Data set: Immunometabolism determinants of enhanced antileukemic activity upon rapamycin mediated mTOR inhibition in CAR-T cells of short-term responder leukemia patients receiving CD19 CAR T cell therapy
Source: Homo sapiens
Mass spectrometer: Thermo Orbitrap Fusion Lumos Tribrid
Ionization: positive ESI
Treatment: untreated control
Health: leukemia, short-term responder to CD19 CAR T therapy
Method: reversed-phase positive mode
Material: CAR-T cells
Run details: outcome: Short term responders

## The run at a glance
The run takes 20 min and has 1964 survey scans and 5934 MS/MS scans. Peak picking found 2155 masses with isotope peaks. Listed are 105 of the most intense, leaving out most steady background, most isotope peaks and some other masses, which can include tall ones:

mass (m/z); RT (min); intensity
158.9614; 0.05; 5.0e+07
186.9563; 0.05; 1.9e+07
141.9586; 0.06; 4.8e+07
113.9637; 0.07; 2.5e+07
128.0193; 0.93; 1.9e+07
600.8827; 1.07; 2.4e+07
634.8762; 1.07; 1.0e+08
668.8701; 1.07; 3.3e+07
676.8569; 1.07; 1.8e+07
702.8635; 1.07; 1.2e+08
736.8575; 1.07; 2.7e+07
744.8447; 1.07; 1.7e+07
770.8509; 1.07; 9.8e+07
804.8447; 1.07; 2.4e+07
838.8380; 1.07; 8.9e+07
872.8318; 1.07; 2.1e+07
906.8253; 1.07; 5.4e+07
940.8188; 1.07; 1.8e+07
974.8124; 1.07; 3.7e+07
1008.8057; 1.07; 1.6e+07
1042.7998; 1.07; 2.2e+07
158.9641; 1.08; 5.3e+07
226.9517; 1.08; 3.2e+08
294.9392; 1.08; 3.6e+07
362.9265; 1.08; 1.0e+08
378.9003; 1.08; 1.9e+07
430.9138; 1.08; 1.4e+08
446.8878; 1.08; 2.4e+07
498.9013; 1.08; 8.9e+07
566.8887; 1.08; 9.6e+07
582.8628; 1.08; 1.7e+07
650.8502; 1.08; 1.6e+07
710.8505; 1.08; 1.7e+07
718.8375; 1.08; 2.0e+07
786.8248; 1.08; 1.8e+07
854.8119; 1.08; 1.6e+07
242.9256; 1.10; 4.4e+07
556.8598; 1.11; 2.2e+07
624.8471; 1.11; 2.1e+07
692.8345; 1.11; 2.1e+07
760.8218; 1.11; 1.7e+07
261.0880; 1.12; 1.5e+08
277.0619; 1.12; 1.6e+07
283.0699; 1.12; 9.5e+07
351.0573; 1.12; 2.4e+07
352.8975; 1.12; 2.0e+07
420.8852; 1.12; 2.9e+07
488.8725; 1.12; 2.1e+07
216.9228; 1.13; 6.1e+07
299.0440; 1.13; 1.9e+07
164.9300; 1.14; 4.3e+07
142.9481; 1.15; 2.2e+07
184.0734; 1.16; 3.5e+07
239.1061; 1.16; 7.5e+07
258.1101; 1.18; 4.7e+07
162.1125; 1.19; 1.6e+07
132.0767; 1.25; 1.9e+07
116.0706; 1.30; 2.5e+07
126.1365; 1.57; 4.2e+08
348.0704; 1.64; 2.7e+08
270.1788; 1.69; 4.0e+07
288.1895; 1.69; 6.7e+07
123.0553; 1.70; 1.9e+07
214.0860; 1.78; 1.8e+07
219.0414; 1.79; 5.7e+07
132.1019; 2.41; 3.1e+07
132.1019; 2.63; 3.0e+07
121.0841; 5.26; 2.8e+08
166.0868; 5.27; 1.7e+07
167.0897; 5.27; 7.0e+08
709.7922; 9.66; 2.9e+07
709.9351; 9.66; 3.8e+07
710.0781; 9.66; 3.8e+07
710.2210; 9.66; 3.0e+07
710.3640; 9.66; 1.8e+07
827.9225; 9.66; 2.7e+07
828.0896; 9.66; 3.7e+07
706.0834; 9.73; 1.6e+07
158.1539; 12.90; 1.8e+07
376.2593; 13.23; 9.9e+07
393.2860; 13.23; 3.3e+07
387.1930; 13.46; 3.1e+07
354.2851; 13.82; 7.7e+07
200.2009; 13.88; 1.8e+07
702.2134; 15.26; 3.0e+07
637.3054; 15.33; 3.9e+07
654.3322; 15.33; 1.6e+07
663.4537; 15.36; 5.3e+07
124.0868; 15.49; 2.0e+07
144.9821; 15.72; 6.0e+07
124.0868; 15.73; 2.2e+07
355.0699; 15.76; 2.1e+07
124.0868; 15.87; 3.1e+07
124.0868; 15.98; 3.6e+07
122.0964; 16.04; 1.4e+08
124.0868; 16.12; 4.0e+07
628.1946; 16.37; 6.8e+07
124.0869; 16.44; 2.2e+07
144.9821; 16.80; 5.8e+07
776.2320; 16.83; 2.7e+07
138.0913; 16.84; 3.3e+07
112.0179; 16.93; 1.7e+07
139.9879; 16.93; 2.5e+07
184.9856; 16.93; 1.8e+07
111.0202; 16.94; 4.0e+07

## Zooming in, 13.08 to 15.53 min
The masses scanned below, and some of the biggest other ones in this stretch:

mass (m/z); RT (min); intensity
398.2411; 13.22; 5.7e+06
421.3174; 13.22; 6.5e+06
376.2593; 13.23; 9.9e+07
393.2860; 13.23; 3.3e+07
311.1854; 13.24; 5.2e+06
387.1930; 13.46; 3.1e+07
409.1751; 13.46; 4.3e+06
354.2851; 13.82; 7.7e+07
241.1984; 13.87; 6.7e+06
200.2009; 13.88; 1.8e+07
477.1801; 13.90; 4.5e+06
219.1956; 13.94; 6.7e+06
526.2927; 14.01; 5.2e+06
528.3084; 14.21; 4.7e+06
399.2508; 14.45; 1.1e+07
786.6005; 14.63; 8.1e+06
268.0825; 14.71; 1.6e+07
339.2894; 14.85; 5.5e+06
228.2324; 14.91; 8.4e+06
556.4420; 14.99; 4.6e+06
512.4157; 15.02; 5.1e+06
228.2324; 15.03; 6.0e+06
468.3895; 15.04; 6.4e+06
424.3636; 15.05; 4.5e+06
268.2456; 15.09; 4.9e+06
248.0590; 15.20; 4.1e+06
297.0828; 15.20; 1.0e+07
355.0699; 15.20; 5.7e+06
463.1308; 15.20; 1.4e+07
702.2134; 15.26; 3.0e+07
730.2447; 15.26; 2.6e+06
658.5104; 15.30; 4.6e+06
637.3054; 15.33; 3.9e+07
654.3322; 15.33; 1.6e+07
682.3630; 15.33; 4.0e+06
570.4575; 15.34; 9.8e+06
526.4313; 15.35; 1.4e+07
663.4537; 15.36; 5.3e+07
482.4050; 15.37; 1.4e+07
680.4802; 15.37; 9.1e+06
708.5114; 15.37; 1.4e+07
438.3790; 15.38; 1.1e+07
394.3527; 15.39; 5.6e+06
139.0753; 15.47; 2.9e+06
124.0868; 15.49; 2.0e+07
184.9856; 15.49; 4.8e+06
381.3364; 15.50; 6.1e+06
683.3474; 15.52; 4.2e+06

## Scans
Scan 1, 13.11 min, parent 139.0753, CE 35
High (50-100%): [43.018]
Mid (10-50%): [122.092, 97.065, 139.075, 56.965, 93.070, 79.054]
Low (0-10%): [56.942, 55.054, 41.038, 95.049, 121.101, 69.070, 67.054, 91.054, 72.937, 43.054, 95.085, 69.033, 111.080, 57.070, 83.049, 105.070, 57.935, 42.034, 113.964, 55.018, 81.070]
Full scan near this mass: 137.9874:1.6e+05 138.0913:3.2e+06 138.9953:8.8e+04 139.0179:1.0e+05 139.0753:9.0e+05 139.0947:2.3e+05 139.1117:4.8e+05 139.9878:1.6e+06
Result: Ion C8H11O2+, likely [M+H]+ of C8H10O2; structure open. (p = 0.92).
Peak formulas, by exact mass:
139.075 = C8H11O2+ precursor
97.065 = C6H9O+ loss of C2H2O
95.049 = C6H7O+ loss of C2H4O
93.070 = C7H9+ loss of CH2O2
91.054 = C7H7+ loss of CH4O2
79.054 = C6H7+ loss of C2H4O2
69.070 = C5H9+ loss of C3H2O2
67.054 = C5H7+ loss of C3H4O2
55.054 = C4H7+ loss of C4H4O2
43.054 = C3H7+ loss of C5H4O2
43.018 = C2H3O+ loss of C6H8O
41.038 = C3H5+ loss of C5H6O2
Structure candidates for C8H10O2 [M+H]+, most likely first:
3-Acetyl-2,5-dimethylfuran, CC(=O)c1cc(C)oc1C: 36%
2-Acetyl-3,5-dimethylfuran, CC(=O)c1oc(C)cc1C: 4%
1-(4-methylfuran-2-yl)propan-2-one, CC(=O)Cc1cc(C)co1: 3%
other: 57%

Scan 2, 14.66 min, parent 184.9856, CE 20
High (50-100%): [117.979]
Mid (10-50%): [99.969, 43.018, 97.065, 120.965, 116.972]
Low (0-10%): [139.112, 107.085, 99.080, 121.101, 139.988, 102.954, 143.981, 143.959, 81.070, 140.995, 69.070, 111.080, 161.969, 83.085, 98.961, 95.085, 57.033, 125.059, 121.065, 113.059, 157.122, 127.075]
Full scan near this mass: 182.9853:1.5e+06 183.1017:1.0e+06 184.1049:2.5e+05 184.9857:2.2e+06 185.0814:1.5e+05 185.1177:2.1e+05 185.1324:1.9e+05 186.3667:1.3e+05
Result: Reads as inorganic or metal-containing ion. A better scan would help confirm this. (p = 0.78)

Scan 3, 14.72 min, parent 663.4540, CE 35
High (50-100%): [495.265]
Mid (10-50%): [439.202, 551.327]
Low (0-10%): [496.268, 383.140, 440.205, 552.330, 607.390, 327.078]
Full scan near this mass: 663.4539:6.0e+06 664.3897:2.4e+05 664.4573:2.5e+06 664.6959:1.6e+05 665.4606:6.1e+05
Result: [M+H]+ of C42H63O4P, probably Tris(2,4-di-tert-butylphenyl)phosphate, CC(C)(C)c1ccc(OP(=O)(Oc2ccc(C(C)(C)C)cc2C(C)(C)C)Oc2ccc(C(C)(C)C)cc2C(C)(C)C)c(C(C)(C)C)c1. (p = 0.82). Likely class: Organic phosphoric acids and derivatives.
Peak formulas, by exact mass:
551.327 = C34H48O4P+
495.265 = C30H40O4P+
439.202 = C26H32O4P+
383.140 = C22H24O4P+
Structure candidates for C42H63O4P [M+H]+, most likely first:
Tris(2,4-di-tert-butylphenyl)phosphate, CC(C)(C)c1ccc(OP(=O)(Oc2ccc(C(C)(C)C)cc2C(C)(C)C)Oc2ccc(C(C)(C)C)cc2C(C)(C)C)c(C(C)(C)C)c1: 82%
other: 18%

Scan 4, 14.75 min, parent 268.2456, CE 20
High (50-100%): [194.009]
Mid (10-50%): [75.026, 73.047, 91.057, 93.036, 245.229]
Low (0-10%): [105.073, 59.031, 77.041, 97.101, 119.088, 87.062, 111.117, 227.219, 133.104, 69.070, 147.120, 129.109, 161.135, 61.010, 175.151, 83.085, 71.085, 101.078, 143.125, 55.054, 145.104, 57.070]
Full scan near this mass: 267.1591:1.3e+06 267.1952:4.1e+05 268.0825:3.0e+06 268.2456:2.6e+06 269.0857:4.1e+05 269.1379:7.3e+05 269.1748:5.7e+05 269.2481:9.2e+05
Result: No annotation. The spectrum may be mixed.

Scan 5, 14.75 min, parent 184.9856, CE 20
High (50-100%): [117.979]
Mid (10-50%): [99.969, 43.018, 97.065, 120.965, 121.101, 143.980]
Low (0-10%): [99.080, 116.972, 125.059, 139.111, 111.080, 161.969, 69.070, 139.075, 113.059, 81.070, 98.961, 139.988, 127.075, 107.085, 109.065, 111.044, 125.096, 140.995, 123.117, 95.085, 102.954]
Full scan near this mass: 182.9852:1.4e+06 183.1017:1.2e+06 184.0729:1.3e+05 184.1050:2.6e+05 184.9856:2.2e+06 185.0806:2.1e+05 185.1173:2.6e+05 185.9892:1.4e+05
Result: Reads as inorganic or metal-containing ion. A better scan would help confirm this. (p = 0.78)

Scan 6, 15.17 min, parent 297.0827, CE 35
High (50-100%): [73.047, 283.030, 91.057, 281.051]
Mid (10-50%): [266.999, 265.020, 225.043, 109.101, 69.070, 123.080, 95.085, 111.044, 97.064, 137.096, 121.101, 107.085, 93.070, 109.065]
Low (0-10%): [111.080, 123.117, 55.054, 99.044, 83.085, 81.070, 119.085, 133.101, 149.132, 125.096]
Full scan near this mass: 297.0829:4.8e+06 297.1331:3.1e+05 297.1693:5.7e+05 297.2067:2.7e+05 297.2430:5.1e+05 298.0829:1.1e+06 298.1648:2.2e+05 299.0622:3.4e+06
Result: By mass alone: 133.101 C10H13+, 123.080 C8H11O+, 119.085 C9H11+, 111.080 C7H11O+, 111.044 C6H7O2+, 109.065 C7H9O+, 107.085 C8H11+, 99.044 C5H7O2+, 97.064 C6H9O+, 95.085 C7H11+, 93.070 C7H9+, 83.085 C6H11+, 81.070 C6H9+, 69.070 C5H9+, 55.054 C4H7+.

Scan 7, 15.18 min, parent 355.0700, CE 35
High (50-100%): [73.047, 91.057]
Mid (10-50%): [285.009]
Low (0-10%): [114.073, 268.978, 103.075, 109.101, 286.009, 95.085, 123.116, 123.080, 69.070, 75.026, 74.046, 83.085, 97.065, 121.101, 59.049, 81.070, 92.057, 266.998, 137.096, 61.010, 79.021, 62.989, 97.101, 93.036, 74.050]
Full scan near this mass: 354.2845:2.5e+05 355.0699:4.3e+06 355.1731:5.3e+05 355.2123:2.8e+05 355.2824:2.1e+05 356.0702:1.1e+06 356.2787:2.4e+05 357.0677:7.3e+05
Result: Reads as siloxane background ion. (p = 0.95)

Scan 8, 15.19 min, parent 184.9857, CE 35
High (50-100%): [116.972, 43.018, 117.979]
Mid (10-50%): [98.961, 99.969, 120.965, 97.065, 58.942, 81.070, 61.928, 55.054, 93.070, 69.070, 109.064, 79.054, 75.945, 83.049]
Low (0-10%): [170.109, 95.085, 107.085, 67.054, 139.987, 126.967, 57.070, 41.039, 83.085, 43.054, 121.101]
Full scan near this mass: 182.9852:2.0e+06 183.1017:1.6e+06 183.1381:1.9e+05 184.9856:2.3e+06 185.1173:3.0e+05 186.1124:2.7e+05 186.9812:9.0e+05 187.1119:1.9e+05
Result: Reads as inorganic or metal-containing ion. (p = 0.80)

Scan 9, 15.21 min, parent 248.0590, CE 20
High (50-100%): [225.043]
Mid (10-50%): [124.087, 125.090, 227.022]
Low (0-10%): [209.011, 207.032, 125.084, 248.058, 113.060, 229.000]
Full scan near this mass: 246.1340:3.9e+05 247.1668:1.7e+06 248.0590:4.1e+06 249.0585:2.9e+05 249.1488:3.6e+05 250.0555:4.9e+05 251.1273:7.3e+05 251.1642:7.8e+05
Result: Reads as siloxane background ion. (p = 0.95)

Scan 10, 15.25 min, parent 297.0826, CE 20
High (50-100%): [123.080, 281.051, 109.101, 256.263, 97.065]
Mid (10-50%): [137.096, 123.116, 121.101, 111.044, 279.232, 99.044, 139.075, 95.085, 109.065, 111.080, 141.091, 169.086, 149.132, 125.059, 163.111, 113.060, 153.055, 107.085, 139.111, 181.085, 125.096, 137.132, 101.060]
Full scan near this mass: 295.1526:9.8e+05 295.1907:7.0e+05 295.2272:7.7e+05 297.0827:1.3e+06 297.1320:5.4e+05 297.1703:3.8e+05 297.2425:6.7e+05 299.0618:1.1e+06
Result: By mass alone: 153.055 C8H9O3+, 141.091 C8H13O2+, 139.075 C8H11O2+, 125.059 C7H9O2+, 123.080 C8H11O+, 113.060 C6H9O2+, 111.080 C7H11O+, 111.044 C6H7O2+, 109.065 C7H9O+, 107.085 C8H11+, 101.060 C5H9O2+, 99.044 C5H7O2+, 97.065 C6H9O+, 95.085 C7H11+. The spectrum may be mixed.

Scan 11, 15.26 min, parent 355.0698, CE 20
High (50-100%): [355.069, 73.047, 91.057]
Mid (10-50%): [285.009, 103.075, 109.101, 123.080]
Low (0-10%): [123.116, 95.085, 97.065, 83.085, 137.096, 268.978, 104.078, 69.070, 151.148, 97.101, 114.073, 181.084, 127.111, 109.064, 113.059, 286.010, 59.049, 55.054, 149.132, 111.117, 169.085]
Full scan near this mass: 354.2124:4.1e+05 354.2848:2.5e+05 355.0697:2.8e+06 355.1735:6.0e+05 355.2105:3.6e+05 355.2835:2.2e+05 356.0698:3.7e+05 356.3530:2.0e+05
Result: Reads as siloxane background ion. (p = 0.95)

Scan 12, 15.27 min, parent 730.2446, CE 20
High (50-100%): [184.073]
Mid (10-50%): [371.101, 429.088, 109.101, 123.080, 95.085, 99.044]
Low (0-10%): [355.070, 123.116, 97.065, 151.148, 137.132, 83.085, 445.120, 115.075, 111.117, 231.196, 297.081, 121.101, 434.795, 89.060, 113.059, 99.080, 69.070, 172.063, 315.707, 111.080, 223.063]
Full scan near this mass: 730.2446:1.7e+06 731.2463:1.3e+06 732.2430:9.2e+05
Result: By mass alone: 137.132 C10H17+, 123.116 C9H15+, 123.080 C8H11O+, 121.101 C9H13+, 115.075 C6H11O2+, 113.059 C6H9O2+, 111.117 C8H15+, 111.080 C7H11O+, 109.101 C8H13+, 99.080 C6H11O+, 99.044 C5H7O2+, 97.065 C6H9O+, 95.085 C7H11+, 89.060 C4H9O2+, 83.085 C6H11+, 69.070 C5H9+.

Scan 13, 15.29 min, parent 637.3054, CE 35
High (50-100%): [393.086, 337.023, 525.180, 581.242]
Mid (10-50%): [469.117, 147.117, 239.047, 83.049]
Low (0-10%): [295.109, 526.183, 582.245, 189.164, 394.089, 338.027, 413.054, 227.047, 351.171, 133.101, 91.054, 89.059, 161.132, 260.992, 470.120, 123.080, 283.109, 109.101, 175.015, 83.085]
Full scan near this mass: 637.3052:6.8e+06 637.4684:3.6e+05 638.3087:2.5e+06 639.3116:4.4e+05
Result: Best ion formula, uncertain: C33H51O8P2+. (p = 0.58).
Peak formulas, by exact mass:
581.242 = C29H43O8P2+ loss of C4H8
525.180 = C25H35O8P2+
469.117 = C21H27O8P2+
393.086 = C15H23O8P2+
337.023 = C11H15O8P2+
295.109 = C15H20O4P+
239.047 = C11H12O4P+
189.164 = C14H21+
147.117 = C11H15+
83.049 = C5H7O+
Structure candidates for C33H50O8P2 [M+H]+, most likely first:
CC(C)(C)c1ccc(OP2(=O)OCC3(CO2)COP(=O)(Oc2ccc(C(C)(C)C)cc2C(C)(C)C)OC3)c(C(C)(C)C)c1: 47%
other: 53%

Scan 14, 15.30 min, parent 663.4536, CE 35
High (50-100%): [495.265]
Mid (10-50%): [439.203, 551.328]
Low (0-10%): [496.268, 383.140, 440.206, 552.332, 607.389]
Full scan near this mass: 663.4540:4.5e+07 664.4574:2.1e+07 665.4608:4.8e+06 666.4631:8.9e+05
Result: [M+H]+ of C42H63O4P, probably Tris(2,4-di-tert-butylphenyl)phosphate, CC(C)(C)c1ccc(OP(=O)(Oc2ccc(C(C)(C)C)cc2C(C)(C)C)Oc2ccc(C(C)(C)C)cc2C(C)(C)C)c(C(C)(C)C)c1. (p = 0.82). Likely class: Organic phosphoric acids and derivatives.
Peak formulas, by exact mass:
551.328 = C34H48O4P+
495.265 = C30H40O4P+
439.203 = C26H32O4P+
383.140 = C22H24O4P+
Structure candidates for C42H63O4P [M+H]+, most likely first:
Tris(2,4-di-tert-butylphenyl)phosphate, CC(C)(C)c1ccc(OP(=O)(Oc2ccc(C(C)(C)C)cc2C(C)(C)C)Oc2ccc(C(C)(C)C)cc2C(C)(C)C)c(C(C)(C)C)c1: 82%
other: 18%

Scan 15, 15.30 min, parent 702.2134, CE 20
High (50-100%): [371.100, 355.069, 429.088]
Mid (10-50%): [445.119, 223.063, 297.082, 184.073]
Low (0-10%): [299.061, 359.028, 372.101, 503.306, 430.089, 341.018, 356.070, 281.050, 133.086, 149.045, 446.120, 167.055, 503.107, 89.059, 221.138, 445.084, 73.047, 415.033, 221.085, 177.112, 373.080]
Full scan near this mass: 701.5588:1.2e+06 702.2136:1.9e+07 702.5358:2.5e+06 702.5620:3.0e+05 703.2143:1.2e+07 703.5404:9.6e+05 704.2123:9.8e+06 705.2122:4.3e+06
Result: Reads as siloxane background ion. (p = 0.95)

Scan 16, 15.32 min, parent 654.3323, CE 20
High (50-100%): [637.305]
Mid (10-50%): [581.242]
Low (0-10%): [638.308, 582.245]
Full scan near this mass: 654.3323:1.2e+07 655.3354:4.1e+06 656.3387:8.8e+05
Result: Best ion formula, uncertain: C33H54NO8P2+. This spectrum alone may not be enough to confirm it. (p = 0.59).
Peak formulas, by exact mass:
637.305 = C33H51O8P2+ loss of NH3
581.242 = C29H43O8P2+ loss of C4H11N
Structure candidates for C33H50O8P2 [M+NH4]+, most likely first:
CC(C)(C)c1ccc(OP2(=O)OCC3(CO2)COP(=O)(Oc2ccc(C(C)(C)C)cc2C(C)(C)C)OC3)c(C(C)(C)C)c1: 30%
other: 70%

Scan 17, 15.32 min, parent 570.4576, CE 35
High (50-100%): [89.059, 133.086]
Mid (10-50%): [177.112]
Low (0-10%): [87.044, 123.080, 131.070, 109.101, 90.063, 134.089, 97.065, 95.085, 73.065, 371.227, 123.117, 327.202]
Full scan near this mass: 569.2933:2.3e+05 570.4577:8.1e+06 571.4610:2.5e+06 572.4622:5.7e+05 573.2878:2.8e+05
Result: Ion C29H64NO9+, likely [M+NH4]+ of C29H60O9; structure open. (p = 0.96). Likely class: Organooxygen compounds.
Peak formulas, by exact mass:
177.112 = C8H17O4+
133.086 = C6H13O3+
89.059 = C4H9O2+
87.044 = C4H7O2+
Structure candidates for C29H60O9 [M+NH4]+, most likely first:
CCCCCCCCCCCC(C)OCCOCCOCCOCCOCCOCCOCCOCCO: 26%
CCCCCCCCCCCCCOCCOCCOCCOCCOCCOCCOCCOCCO: 14%
CCCCCCCCCCC(CC)OCCOCCOCCOCCOCCOCCOCCOCCO (in silico): 4%
CCCCCCC(CCCCCC)OCCOCCOCCOCCOCCOCCOCCOCCO (in silico): 3%
other: 53%

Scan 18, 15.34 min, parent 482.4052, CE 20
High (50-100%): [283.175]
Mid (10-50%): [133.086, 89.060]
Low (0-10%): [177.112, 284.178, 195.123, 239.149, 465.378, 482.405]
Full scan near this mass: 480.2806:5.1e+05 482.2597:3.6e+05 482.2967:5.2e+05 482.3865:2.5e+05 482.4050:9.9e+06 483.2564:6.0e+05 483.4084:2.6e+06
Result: Ion C25H56NO7+, likely [M+NH4]+ of C25H52O7; structure open. (p = 0.87).
Peak formulas, by exact mass:
482.405 = C25H56NO7+ precursor
283.175 = C12H27O7+
Structure candidates for C25H52O7 [M+NH4]+, most likely first:
CCCCCCCCCCCCCOCCOCCOCCOCCOCCOCCO: 24%
CCCCCCCCCCCC(C)OCCOCCOCCOCCOCCOCCO (in silico): 8%
other: 68%

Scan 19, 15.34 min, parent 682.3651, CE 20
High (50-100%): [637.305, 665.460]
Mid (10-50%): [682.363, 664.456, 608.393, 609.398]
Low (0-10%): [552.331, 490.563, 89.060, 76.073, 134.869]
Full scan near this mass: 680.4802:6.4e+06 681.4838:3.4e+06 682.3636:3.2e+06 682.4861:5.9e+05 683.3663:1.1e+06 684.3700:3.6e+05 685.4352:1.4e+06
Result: Precursor loses C2H7N to 637.305. By mass alone: 89.060 C4H9O2+.

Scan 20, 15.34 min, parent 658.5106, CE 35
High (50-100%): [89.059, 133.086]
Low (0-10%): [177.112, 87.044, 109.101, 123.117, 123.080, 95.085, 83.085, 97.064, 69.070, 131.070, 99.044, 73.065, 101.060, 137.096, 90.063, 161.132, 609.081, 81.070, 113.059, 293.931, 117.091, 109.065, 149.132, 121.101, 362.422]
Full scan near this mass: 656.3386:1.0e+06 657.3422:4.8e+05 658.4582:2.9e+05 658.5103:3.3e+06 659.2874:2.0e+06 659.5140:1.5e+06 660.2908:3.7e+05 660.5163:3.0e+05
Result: Ion C33H72NO11+, likely [M+NH4]+ of C33H68O11; structure open. (p = 0.76). Likely class: Organooxygen compounds.
Peak formulas, by exact mass:
177.112 = C8H17O4+
133.086 = C6H13O3+
89.059 = C4H9O2+
87.044 = C4H7O2+
Structure candidates for C33H68O11 [M+NH4]+, most likely first:
C13-Alcohol-10-ethoxylate, CCCCCCCCCCCCCOCCOCCOCCOCCOCCOCCOCCOCCOCCOCCO: 23%
CCCCCCCCCCCC(C)OCCOCCOCCOCCOCCOCCOCCOCCOCCOCCO: 20%
CC(C)CCCCCCCCCCOCCOCCOCCOCCOCCOCCOCCOCCOCCOCCO: 5%
other: 52%

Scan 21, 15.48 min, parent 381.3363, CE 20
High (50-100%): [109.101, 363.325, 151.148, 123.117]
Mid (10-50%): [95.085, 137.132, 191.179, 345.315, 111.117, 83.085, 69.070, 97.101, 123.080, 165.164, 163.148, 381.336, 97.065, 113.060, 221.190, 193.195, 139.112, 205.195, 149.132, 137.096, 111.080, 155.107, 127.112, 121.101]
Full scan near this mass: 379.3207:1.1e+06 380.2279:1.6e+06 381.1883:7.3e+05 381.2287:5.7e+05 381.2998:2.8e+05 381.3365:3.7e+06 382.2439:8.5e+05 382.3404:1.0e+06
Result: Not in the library, but it fragments like FA 22:1 offset by +42.0106 = +C2H2O. Likely C24H44O3, observed as [M+H]+. The formula is firmer than the structure.
Peak formulas, by exact mass:
381.336 = C24H45O3+ precursor
363.325 = C24H43O2+ loss of H2O
345.315 = C24H41O+ loss of 2 H2O
221.190 = C15H25O+
205.195 = C15H25+
191.179 = C14H23+
165.164 = C12H21+
163.148 = C12H19+
155.107 = C9H15O2+
151.148 = C11H19+
149.132 = C11H17+
139.112 = C9H15O+
137.132 = C10H17+
137.096 = C9H13O+
127.112 = C8H15O+
123.117 = C9H15+
123.080 = C8H11O+
121.101 = C9H13+
113.060 = C6H9O2+
111.117 = C8H15+
111.080 = C7H11O+
109.101 = C8H13+
97.101 = C7H13+
97.065 = C6H9O+
95.085 = C7H11+
83.085 = C6H11+
69.070 = C5H9+

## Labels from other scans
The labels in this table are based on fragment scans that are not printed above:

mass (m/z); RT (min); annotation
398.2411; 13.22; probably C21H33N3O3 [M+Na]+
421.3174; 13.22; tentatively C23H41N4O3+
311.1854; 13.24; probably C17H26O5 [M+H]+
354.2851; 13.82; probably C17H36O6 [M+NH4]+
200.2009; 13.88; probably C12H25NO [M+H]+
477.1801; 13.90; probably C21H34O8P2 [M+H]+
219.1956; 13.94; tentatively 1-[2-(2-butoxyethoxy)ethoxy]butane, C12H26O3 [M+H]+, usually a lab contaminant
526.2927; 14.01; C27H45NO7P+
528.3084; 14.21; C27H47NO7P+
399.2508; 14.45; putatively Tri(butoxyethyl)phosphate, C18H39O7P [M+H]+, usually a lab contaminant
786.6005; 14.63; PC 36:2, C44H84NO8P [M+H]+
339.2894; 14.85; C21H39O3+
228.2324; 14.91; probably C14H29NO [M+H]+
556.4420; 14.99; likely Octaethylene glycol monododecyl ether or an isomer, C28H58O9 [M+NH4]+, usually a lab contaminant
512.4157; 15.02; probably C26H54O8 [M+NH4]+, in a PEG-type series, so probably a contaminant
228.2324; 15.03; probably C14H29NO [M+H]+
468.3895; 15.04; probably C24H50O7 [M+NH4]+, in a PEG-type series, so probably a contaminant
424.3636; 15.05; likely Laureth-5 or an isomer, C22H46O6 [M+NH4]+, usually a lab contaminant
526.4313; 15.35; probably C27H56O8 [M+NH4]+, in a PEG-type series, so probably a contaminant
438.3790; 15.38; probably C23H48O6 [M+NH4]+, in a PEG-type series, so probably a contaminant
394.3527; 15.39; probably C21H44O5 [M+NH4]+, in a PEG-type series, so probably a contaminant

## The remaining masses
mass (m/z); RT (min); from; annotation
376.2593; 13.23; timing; probably [M+H]+ of the molecule that gives 398.2411 (C21H33N3O3)
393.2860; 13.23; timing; probably [M+NH4]+ of the molecule that gives 398.2411 (C21H33N3O3)
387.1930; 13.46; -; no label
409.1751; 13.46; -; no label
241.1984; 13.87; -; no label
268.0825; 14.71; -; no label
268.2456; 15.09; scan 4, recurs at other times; no label (perhaps background, or a peak's tail)
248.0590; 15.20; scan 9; probably a siloxane background ion
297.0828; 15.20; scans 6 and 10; no label
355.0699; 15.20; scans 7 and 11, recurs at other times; probably a siloxane background ion (perhaps background, or a peak's tail)
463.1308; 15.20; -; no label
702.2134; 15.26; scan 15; probably a siloxane background ion
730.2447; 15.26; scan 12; no label
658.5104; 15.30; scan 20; probably C33H68O11 [M+NH4]+
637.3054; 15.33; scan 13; tentatively C33H51O8P2+
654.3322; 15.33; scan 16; tentatively C33H54NO8P2+
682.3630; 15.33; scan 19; no label
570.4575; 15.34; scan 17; probably C29H60O9 [M+NH4]+, in a PEG-type series, so probably a contaminant
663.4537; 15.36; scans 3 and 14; likely Tris(2,4-di-tert-butylphenyl)phosphate, C42H63O4P [M+H]+, usually a lab contaminant
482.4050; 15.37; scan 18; probably C25H52O7 [M+NH4]+, in a PEG-type series, so probably a contaminant
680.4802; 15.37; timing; probably [M+NH4]+ of the molecule that gives 663.4537 (likely Tris(2,4-di-tert-butylphenyl)phosphate), usually a lab contaminant
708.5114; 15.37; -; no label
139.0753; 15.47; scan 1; probably C8H10O2 [M+H]+
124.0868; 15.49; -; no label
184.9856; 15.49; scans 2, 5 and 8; probably an inorganic or metal-containing ion
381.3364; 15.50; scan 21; probably C24H44O3 [M+H]+
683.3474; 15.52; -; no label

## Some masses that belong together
- At 13.22 min, 3 masses probably come from one molecule, C21H33N3O3: 398.2411 [M+Na]+, 376.2593 [M+H]+ and 393.2860 [M+NH4]+.
- At 15.36 min, 2 masses probably come from one molecule, likely Tris(2,4-di-tert-butylphenyl)phosphate (C42H63O4P), usually a lab contaminant: 663.4537 [M+H]+ and 680.4802 [M+NH4]+.